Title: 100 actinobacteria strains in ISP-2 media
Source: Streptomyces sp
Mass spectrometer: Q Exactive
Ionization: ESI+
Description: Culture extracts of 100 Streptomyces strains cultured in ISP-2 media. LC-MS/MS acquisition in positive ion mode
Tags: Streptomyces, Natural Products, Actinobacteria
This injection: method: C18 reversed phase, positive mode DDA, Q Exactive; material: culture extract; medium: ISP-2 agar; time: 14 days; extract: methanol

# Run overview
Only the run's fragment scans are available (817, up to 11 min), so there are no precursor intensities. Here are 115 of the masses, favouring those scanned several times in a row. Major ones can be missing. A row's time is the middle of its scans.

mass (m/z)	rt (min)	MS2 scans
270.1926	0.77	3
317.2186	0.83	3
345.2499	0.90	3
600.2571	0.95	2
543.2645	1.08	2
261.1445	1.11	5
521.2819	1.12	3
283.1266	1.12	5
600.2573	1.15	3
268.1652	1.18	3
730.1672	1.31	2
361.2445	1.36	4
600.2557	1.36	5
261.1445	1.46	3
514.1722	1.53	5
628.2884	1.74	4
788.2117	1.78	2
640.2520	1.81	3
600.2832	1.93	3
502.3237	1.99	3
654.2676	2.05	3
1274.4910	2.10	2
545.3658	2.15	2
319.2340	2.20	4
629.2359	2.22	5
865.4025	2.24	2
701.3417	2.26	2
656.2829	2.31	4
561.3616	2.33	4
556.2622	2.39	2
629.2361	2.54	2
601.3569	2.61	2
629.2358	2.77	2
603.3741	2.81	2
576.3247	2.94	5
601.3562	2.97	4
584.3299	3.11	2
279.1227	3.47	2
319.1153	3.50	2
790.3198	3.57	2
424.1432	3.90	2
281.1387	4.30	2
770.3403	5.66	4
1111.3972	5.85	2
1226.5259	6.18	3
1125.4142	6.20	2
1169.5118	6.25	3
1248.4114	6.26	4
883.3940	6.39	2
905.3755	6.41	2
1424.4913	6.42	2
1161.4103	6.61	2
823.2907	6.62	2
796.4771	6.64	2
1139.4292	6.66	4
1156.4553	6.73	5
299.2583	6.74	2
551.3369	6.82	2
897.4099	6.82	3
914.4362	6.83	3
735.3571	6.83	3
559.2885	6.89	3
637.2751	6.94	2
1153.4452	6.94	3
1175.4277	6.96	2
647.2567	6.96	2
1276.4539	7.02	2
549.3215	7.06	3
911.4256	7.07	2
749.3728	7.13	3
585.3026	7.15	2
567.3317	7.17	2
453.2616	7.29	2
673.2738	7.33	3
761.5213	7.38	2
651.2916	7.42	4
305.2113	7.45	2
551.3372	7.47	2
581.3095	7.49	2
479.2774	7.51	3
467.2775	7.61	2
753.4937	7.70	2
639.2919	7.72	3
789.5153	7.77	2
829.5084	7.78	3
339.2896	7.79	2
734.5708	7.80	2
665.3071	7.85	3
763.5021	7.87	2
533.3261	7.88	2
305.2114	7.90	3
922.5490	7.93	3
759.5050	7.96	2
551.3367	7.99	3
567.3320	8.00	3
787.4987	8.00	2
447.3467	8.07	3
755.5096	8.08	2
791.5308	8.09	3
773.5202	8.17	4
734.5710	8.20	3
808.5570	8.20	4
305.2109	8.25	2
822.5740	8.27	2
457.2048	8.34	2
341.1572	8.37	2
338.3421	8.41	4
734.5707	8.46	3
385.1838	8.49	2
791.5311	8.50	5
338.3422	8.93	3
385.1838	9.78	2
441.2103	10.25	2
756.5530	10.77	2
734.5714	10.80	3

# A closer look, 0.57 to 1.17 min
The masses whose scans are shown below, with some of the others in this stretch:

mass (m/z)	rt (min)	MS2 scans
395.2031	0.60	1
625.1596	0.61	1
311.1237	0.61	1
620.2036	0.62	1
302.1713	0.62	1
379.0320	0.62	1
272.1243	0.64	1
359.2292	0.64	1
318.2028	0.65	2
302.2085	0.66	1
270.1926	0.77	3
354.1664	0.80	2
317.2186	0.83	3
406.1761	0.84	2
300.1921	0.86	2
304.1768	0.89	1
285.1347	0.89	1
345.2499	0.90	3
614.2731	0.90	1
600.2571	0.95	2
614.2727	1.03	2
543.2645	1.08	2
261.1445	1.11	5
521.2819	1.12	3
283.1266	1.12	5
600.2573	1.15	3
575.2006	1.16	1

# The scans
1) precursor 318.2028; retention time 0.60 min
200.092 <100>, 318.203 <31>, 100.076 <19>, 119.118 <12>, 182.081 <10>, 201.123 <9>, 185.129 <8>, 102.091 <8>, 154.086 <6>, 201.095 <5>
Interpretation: C14H28N3O5+; most likely C14H27N3O5 as [M+H]+. No structure assigned. (p = 0.89).
Chance of each structure for C14H27N3O5 [M+H]+: NCCCCCN(O)C(=O)CCC(=O)NCCCCC(=O)O (in silico): 13% | CC(C)C(NC(=O)CCC(=O)N(O)CCCCCN)C(=O)O (in silico): 3% | none of these: 84%
Peaks: 100.076 C5H10NO+ | 102.091 C5H12NO+ | 119.118 C5H15N2O+ (C9H13NO4 lost) | 154.086 C8H12NO2+ (C6H16N2O3 lost) | 185.129 C9H17N2O2+ (C5H11NO3 lost) | 200.092 C9H14NO4+ (C5H14N2O lost) | 201.123 C9H17N2O3+ (C5H11NO2 lost) | 318.203 C14H28N3O5+ (precursor)

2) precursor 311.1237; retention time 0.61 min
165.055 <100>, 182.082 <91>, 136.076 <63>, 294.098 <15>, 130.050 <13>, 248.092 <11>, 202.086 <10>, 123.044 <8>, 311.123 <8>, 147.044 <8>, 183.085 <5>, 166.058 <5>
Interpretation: Level 2: Glutamyltyrosine | C14H18N2O6 | [M+H]+ | NC(CCC(O)=NC(Cc1ccc(O)cc1)C(=O)O)C(=O)O No standard was run, so an isomer is possible. Belongs to Organic acids and derivatives / Carboxylic acids and derivatives.
Peaks: 123.044 C7H7O2+ (C7H12N2O4 lost) | 130.050 C5H8NO3+ (C9H11NO3 lost) | 136.076 C8H10NO+ tyrosine immonium | 147.044 C9H7O2+ (C5H12N2O4 lost) | 165.055 C9H9O3+ (C5H10N2O3 lost) | 182.082 C9H12NO3+ (C5H7NO3 lost) | 202.086 C12H12NO2+ (C2H7NO4 lost) | 248.092 C13H14NO4+ (CH5NO2 lost) | 294.098 C14H16NO6+ (NH3 lost) | 311.123 C14H19N2O6+ (precursor)

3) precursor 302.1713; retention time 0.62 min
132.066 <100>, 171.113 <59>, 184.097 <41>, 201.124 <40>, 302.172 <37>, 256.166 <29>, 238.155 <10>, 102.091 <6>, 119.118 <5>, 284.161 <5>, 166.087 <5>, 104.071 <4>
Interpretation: The ion is C13H24N3O5+. (p = 0.98). Likely class: Carboxylic acids and derivatives.
Peaks: 102.091 C5H12NO+ | 104.071 C4H10NO2+ (C9H14N2O3 lost) | 119.118 C5H15N2O+ (C8H9NO4 lost) | 132.066 C5H10NO3+ (C8H14N2O2 lost) | 166.087 C9H12NO2+ (C4H12N2O3 lost) | 171.113 C8H15N2O2+ (C5H9NO3 lost) | 184.097 C9H14NO3+ (C4H10N2O2 lost) | 201.124 C9H17N2O3+ (C4H7NO2 lost) | 238.155 C12H20N3O2+ (CH2O2 + H2O lost) | 256.166 C12H22N3O3+ (CH2O2 lost) | 284.161 C13H22N3O4+ (H2O lost) | 302.172 C13H24N3O5+ (precursor)

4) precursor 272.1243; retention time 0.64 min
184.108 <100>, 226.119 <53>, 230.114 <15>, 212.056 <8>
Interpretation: C11H18N3O5+; most likely C11H17N3O5 as [M+H]+. No structure assigned. (p = 0.98). Likely class: Carboxylic acids and derivatives.
Peaks: 184.108 C8H14N3O2+ (C3H4O3 lost) | 212.056 C9H10NO5+ (C2H8N2 lost) | 226.119 C10H16N3O3+ (CH2O2 lost) | 230.114 C9H16N3O4+ (C2H2O lost)

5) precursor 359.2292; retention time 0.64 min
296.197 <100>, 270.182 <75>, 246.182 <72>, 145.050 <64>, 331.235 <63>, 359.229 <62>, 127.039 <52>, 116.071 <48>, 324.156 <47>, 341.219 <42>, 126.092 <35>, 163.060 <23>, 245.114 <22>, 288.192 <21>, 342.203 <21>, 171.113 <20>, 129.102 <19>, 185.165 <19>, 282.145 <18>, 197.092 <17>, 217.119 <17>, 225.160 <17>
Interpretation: C16H31N4O5+; most likely C16H30N4O5 as [M+H]+. No structure assigned. (p = 0.84).
Peaks: 116.071 C5H10NO2+ | 126.092 C7H12NO+ | 127.039 C6H7O3+ | 129.102 C6H13N2O+ | 145.050 C6H9O4+ | 163.060 C6H11O5+ (C10H20N4 lost) | 171.113 C8H15N2O2+ (C8H16N2O3 lost) | 185.165 C10H21N2O+ (C6H10N2O4 lost) | 197.092 C9H13N2O3+ (C7H18N2O2 lost) | 217.119 C9H17N2O4+ (C7H14N2O lost) | 225.160 C12H21N2O2+ (C4H10N2O3 lost) | 245.114 C10H17N2O5+ (C6H14N2 lost) | 246.182 C11H24N3O3+ (C5H7NO2 lost) | 270.182 C13H24N3O3+ (C3H7NO2 lost) | 282.145 C13H20N3O4+ | 288.192 C13H26N3O4+ (C3H5NO lost) | 296.197 C15H26N3O3+ (CH5NO2 lost) | 331.235 C15H31N4O4+ (CO lost) | 341.219 C16H29N4O4+ (H2O lost) | 342.203 C16H28N3O5+ (NH3 lost) | 359.229 C16H31N4O5+ (precursor)

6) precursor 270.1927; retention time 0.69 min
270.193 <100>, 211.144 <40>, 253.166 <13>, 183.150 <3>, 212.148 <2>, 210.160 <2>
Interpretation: C12H24N5O2+; most likely C12H23N5O2 as [M+H]+. No structure assigned. (p = 0.99). Likely class: Carboxylic acids and derivatives.
Chance of each structure for C12H23N5O2 [M+H]+: cyclo(L-Leu-Arg), CC(C)CC1NC(=O)C(CCCNC(=N)N)NC1=O: 43% | CCC(C)C1NC(=O)C(CCCNC(=N)N)NC1=O (in silico): 4% | none of these: 53%
Peaks: 183.150 C10H19N2O+ (C2H5N3O lost) | 210.160 C11H20N3O+ (CH4N2O lost) | 211.144 C11H19N2O2+ (CH5N3 lost) | 253.166 C12H21N4O2+ (NH3 lost) | 270.193 C12H24N5O2+ (precursor)

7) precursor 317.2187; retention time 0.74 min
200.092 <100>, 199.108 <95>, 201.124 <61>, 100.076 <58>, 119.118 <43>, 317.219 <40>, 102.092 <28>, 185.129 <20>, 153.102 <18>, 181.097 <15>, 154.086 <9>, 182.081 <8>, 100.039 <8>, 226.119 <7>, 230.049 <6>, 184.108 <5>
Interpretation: C14H29N4O4+; most likely C14H28N4O4 as [M+H]+. No structure assigned. (p = 0.86).
Chance of each structure for C14H28N4O4 [M+H]+: NCCCCCN(O)C(=O)CCC(=O)NCCCCC=NO (in silico): 22% | none of these: 78%
Peaks: 100.039 C4H6NO2+ | 100.076 C5H10NO+ | 102.092 C5H12NO+ | 119.118 C5H15N2O+ (C9H14N2O3 lost) | 153.102 C8H13N2O+ (C6H16N2O3 lost) | 154.086 C8H12NO2+ (C6H17N3O2 lost) | 184.108 C8H14N3O2+ (C6H15NO2 lost) | 185.129 C9H17N2O2+ (C5H12N2O2 lost) | 199.108 C9H15N2O3+ (C5H14N2O lost) | 200.092 C9H14NO4+ (C5H15N3 lost) | 201.124 C9H17N2O3+ (C5H12N2O lost) | 317.219 C14H29N4O4+ (precursor)

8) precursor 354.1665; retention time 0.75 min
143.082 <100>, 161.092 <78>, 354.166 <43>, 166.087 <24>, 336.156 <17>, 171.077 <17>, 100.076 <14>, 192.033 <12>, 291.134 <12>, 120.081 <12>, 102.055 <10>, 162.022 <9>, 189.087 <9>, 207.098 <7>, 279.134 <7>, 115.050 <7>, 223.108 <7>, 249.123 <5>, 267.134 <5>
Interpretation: [M+H]+ of C16H23N3O6; a weak lead is Ser-Thr-Phe, CC(O)C(NC(=O)C(N)CO)C(=O)NC(Cc1ccccc1)C(=O)O or something close to it. (p = 0.50).
Peaks: 100.076 C5H10NO+ | 102.055 C4H8NO2+ | 115.050 C4H7N2O2+ | 120.081 C8H10N+ | 143.082 C6H11N2O2+ | 161.092 C6H13N2O3+ (C10H11NO3 lost) | 166.087 C9H12NO2+ (C7H12N2O4 lost) | 171.077 C7H11N2O3+ (C9H13NO3 lost) | 189.087 C7H13N2O4+ (C9H11NO2 lost) | 207.098 C7H15N2O5+ (C9H9NO lost) | 223.108 C11H15N2O3+ (C5H9NO3 lost) | 249.123 C13H17N2O3+ (C3H7NO3 lost) | 267.134 C13H19N2O4+ (C3H5NO2 lost) | 279.134 C14H19N2O4+ (C2H5NO2 lost) | 291.134 C15H19N2O4+ (CH5NO2 lost) | 336.156 C16H22N3O5+ (H2O lost) | 354.166 C16H24N3O6+ (precursor)

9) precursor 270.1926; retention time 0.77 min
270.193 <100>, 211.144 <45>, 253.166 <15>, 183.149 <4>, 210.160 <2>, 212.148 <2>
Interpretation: C12H24N5O2+; most likely C12H23N5O2 as [M+H]+. No structure assigned. (p = 0.99). Likely class: Carboxylic acids and derivatives.
Chance of each structure for C12H23N5O2 [M+H]+: cyclo(L-Leu-Arg), CC(C)CC1NC(=O)C(CCCNC(=N)N)NC1=O: 43% | CCC(C)C1NC(=O)C(CCCNC(=N)N)NC1=O (in silico): 4% | none of these: 53%
Peaks: 183.149 C10H19N2O+ (C2H5N3O lost) | 210.160 C11H20N3O+ (CH4N2O lost) | 211.144 C11H19N2O2+ (CH5N3 lost) | 253.166 C12H21N4O2+ (NH3 lost) | 270.193 C12H24N5O2+ (precursor)

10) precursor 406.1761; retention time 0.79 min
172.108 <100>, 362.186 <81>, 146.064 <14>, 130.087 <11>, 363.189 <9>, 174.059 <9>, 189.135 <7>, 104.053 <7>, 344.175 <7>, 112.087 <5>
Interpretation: Losses from the precursor: CO2 to 362.186. Low-mass fragments fit 172.108 C7H14N3O2+, 130.087 C6H12NO2+. Ranked ion formulas (unconfirmed): C15H28N5O6S+ 0.16. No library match.

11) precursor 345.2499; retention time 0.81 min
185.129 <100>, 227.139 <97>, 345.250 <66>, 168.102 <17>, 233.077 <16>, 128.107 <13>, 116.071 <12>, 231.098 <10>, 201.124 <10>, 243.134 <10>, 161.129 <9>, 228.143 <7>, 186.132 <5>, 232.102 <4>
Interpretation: C16H33N4O4+; most likely C16H32N4O4 as [M+H]+. No structure assigned. (p = 0.95).
Chance of each structure for C16H32N4O4 [M+H]+: CC(=O)NCCCCCNC(=O)CCC(=O)N(O)CCCCCN (in silico): 19% | none of these: 81%
Peaks: 116.071 C5H10NO2+ | 128.107 C7H14NO+ | 161.129 C7H17N2O2+ (C9H16N2O2 lost) | 168.102 C9H14NO2+ (C7H19N3O2 lost) | 185.129 C9H17N2O2+ (C7H16N2O2 lost) | 201.124 C9H17N2O3+ (C7H16N2O lost) | 227.139 C11H19N2O3+ (C5H14N2O lost) | 243.134 C11H19N2O4+ (C5H14N2 lost) | 345.250 C16H33N4O4+ (precursor)

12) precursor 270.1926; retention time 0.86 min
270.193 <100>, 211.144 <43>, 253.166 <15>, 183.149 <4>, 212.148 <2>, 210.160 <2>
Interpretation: C12H24N5O2+; most likely C12H23N5O2 as [M+H]+. No structure assigned. (p = 0.99). Likely class: Carboxylic acids and derivatives.
Chance of each structure for C12H23N5O2 [M+H]+: cyclo(L-Leu-Arg), CC(C)CC1NC(=O)C(CCCNC(=N)N)NC1=O: 43% | CCC(C)C1NC(=O)C(CCCNC(=N)N)NC1=O (in silico): 4% | none of these: 53%
Peaks: 183.149 C10H19N2O+ (C2H5N3O lost) | 210.160 C11H20N3O+ (CH4N2O lost) | 211.144 C11H19N2O2+ (CH5N3 lost) | 253.166 C12H21N4O2+ (NH3 lost) | 270.193 C12H24N5O2+ (precursor)

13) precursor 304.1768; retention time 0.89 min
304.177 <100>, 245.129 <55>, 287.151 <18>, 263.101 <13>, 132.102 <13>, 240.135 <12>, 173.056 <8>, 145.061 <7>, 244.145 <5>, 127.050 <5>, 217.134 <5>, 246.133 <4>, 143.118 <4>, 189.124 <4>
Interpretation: C15H22N5O2+; most likely C15H21N5O2 as [M+H]+. No structure assigned. (p = 0.94). Likely class: Carboxylic acids and derivatives.
Chance of each structure for C15H21N5O2 [M+H]+: N=C(N)NCCCC1NC(=O)C(Cc2ccccc2)NC1=O: 45% | none of these: 55%
Peaks: 127.050 C5H7N2O2+ (C10H15N3 lost) | 132.102 C6H14NO2+ (C9H8N4 lost) | 143.118 C7H15N2O+ (C8H7N3O lost) | 217.134 C13H17N2O+ (C2H5N3O lost) | 244.145 C14H18N3O+ (CH4N2O lost) | 245.129 C14H17N2O2+ (CH5N3 lost) | 287.151 C15H19N4O2+ (NH3 lost) | 304.177 C15H22N5O2+ (precursor)

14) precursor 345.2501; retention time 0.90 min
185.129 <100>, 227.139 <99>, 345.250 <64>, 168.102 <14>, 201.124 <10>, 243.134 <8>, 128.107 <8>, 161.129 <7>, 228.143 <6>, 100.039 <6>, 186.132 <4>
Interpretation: C16H33N4O4+; most likely C16H32N4O4 as [M+H]+. No structure assigned. (p = 0.97).
Chance of each structure for C16H32N4O4 [M+H]+: CC(=O)NCCCCCNC(=O)CCC(=O)N(O)CCCCCN (in silico): 19% | none of these: 81%
Peaks: 100.039 C4H6NO2+ | 128.107 C7H14NO+ | 161.129 C7H17N2O2+ (C9H16N2O2 lost) | 168.102 C9H14NO2+ (C7H19N3O2 lost) | 185.129 C9H17N2O2+ (C7H16N2O2 lost) | 201.124 C9H17N2O3+ (C7H16N2O lost) | 227.139 C11H19N2O3+ (C5H14N2O lost) | 243.134 C11H19N2O4+ (C5H14N2 lost) | 345.250 C16H33N4O4+ (precursor)

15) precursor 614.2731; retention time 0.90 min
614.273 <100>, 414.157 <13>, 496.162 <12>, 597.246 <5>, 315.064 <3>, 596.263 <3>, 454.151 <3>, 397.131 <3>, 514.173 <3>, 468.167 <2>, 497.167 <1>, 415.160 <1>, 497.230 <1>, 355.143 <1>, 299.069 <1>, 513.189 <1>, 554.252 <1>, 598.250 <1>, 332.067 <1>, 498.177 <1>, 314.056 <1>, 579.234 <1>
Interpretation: Losses from the precursor: NH3 to 597.246, H2O to 596.263. Ranked ion formulas (unconfirmed): C31H40N3O10+ 0.09. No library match.

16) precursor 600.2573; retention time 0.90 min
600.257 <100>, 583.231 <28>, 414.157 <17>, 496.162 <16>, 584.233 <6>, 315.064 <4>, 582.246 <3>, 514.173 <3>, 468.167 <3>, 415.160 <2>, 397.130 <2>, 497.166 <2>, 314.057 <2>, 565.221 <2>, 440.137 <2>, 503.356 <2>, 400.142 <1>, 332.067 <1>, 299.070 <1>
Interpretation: Losses from the precursor: NH3 to 583.231, H2O to 582.246. No formula scored well. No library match.

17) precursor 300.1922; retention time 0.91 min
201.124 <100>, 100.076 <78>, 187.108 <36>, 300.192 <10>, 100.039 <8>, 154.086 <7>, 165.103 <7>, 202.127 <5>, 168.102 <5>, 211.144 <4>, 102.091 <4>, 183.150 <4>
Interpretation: Tentative composition C14H26N3O4+. (p = 0.65).
Peaks: 100.039 C4H6NO2+ | 100.076 C5H10NO+ | 102.091 C5H12NO+ (C9H14N2O3 lost) | 154.086 C8H12NO2+ (C6H14N2O2 lost) | 165.103 C9H13N2O+ (C5H13NO3 lost) | 168.102 C9H14NO2+ (C5H12N2O2 lost) | 183.150 C10H19N2O+ (C4H7NO3 lost) | 187.108 C8H15N2O3+ (C6H11NO lost) | 201.124 C9H17N2O3+ (C5H9NO lost) | 211.144 C11H19N2O2+ (C3H7NO2 lost) | 300.192 C14H26N3O4+ (precursor)

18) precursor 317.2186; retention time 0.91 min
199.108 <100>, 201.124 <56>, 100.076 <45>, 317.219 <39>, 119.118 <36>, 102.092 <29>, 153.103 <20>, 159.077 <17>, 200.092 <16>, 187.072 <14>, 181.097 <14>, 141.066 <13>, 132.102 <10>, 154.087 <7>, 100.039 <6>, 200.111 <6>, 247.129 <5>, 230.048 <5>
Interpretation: C14H29N4O4+; most likely C14H28N4O4 as [M+H]+. No structure assigned. (p = 0.87).
Chance of each structure for C14H28N4O4 [M+H]+: NCCCCCN(O)C(=O)CCC(=O)NCCCCC=NO (in silico): 22% | none of these: 78%
Peaks: 100.039 C4H6NO2+ | 100.076 C5H10NO+ | 102.092 C5H12NO+ | 119.118 C5H15N2O+ (C9H14N2O3 lost) | 132.102 C6H14NO2+ (C8H15N3O2 lost) | 141.066 C6H9N2O2+ (C8H20N2O2 lost) | 153.103 C8H13N2O+ (C6H16N2O3 lost) | 154.087 C8H12NO2+ (C6H17N3O2 lost) | 159.077 C6H11N2O3+ (C8H18N2O lost) | 187.072 C7H11N2O4+ (C7H18N2 lost) | 199.108 C9H15N2O3+ (C5H14N2O lost) | 200.092 C9H14NO4+ (C5H15N3 lost) | 201.124 C9H17N2O3+ (C5H12N2O lost) | 317.219 C14H29N4O4+ (precursor)

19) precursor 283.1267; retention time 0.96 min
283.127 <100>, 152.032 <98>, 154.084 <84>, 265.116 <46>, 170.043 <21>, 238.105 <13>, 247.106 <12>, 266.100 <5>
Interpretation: [M+Na]+ of C11H20N2O5; a weak lead is gamma-Glutamylleucine, CC(C)CC(NC(=O)CCC(N)C(=O)O)C(=O)O or something close to it. (p = 0.54). Likely class: Carboxylic acids and derivatives.
Chance of each structure for C11H20N2O5 [M+Na]+: gamma-Glutamylleucine, CC(C)CC(NC(=O)CCC(N)C(=O)O)C(=O)O: 15% | gamma-Glu-Ile, CCC(C)C(NC(=O)CCC(N)C(=O)O)C(=O)O: 5% | none of these: 80%
Peaks: 152.032 C5H7NNaO3+ (C6H13NO2 lost) | 154.084 C6H13NNaO2+ (C5H7NO3 lost) | 170.043 C5H9NNaO4+ (C6H11NO lost) | 238.105 C10H17NNaO4+ (CH3NO lost) | 265.116 C11H18N2NaO4+ (H2O lost) | 266.100 C11H17NNaO5+ (NH3 lost) | 283.127 C11H20N2NaO5+ (precursor)

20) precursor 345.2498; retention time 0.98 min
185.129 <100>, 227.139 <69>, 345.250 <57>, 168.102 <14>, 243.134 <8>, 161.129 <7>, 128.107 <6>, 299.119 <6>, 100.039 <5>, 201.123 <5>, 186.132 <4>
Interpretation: C16H33N4O4+; most likely C16H32N4O4 as [M+H]+. No structure assigned. (p = 0.96).
Chance of each structure for C16H32N4O4 [M+H]+: CC(=O)NCCCCCNC(=O)CCC(=O)N(O)CCCCCN (in silico): 19% | none of these: 81%
Peaks: 100.039 C4H6NO2+ | 128.107 C7H14NO+ | 161.129 C7H17N2O2+ (C9H16N2O2 lost) | 168.102 C9H14NO2+ (C7H19N3O2 lost) | 185.129 C9H17N2O2+ (C7H16N2O2 lost) | 201.123 C9H17N2O3+ (C7H16N2O lost) | 227.139 C11H19N2O3+ (C5H14N2O lost) | 243.134 C11H19N2O4+ (C5H14N2 lost) | 345.250 C16H33N4O4+ (precursor)

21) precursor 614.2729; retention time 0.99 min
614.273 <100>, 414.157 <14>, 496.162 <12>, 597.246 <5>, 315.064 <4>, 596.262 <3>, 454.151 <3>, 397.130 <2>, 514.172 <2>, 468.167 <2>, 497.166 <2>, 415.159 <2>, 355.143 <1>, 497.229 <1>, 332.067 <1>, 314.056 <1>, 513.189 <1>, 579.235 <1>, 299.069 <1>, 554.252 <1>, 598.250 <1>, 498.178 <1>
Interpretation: Losses from the precursor: NH3 to 597.246, H2O to 596.262. Ranked ion formulas (unconfirmed): C31H40N3O10+ 0.29. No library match.

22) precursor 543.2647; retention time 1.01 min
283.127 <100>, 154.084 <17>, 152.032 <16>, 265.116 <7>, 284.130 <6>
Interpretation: Elutes with scan 19, and the two masses fit one molecule, C11H20N2O5, as [M+Na]+ there and [2M+Na]+ here. So this ion is probably C22H40N4NaO10+.
Peaks: 152.032 C5H7NNaO3+ | 154.084 C6H13NNaO2+ | 265.116 C11H18N2NaO4+ | 283.127 C11H20N2NaO5+

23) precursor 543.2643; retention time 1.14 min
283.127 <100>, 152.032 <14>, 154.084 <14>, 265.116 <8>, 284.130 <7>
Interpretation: Appears at about the same time as scan 19, and together they fit one molecule, C11H20N2O5, as [M+Na]+ there and [2M+Na]+ here. So this ion is probably C22H40N4NaO10+.
Peaks: 152.032 C5H7NNaO3+ | 154.084 C6H13NNaO2+ | 265.116 C11H18N2NaO4+ | 283.127 C11H20N2NaO5+

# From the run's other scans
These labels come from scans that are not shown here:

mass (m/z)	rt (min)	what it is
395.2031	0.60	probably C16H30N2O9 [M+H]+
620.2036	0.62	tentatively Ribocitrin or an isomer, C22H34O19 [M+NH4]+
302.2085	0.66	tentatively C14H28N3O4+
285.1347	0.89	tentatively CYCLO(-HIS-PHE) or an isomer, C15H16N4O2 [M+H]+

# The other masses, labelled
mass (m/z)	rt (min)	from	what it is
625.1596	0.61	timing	probably [M+Na]+ of the molecule that gives 620.2036 (tentatively Ribocitrin or an isomer)
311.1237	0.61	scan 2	putatively Glutamyltyrosine, C14H18N2O6 [M+H]+
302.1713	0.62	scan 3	C13H24N3O5+
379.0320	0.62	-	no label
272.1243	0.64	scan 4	probably C11H17N3O5 [M+H]+
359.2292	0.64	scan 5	probably C16H30N4O5 [M+H]+
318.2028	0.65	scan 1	probably C14H27N3O5 [M+H]+
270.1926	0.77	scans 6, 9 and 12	probably C12H23N5O2 [M+H]+
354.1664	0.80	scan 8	tentatively Ser-Thr-Phe or an isomer, C16H23N3O6 [M+H]+
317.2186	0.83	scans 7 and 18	probably C14H28N4O4 [M+H]+
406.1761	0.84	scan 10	no label
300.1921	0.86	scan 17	tentatively C14H26N3O4+
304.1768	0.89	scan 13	probably C15H21N5O2 [M+H]+
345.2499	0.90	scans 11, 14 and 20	probably C16H32N4O4 [M+H]+
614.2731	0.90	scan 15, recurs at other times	no label (perhaps background, or a peak's tail)
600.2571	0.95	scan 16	no label
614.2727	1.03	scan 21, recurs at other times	no label (perhaps background, or a peak's tail)
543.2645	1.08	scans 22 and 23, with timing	probably [2M+Na]+ of the molecule that gives 283.1266 (tentatively gamma-Glutamylleucine or an isomer)
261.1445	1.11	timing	probably [M+H]+ of the molecule that gives 283.1266 (tentatively gamma-Glutamylleucine or an isomer)
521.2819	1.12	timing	probably [2M+H]+ of the molecule that gives 283.1266 (tentatively gamma-Glutamylleucine or an isomer)
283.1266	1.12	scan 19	tentatively gamma-Glutamylleucine or an isomer, C11H20N2O5 [M+Na]+
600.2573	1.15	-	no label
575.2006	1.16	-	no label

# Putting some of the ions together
- At 0.62 min, 2 masses probably come from one molecule, tentatively Ribocitrin or an isomer (C22H34O19): 620.2036 [M+NH4]+ and 625.1596 [M+Na]+.
- At 1.12 min, 4 masses probably come from one molecule, tentatively gamma-Glutamylleucine or an isomer (C11H20N2O5): 283.1266 [M+Na]+, 261.1445 [M+H]+, 521.2819 [2M+H]+ and 543.2645 [2M+Na]+.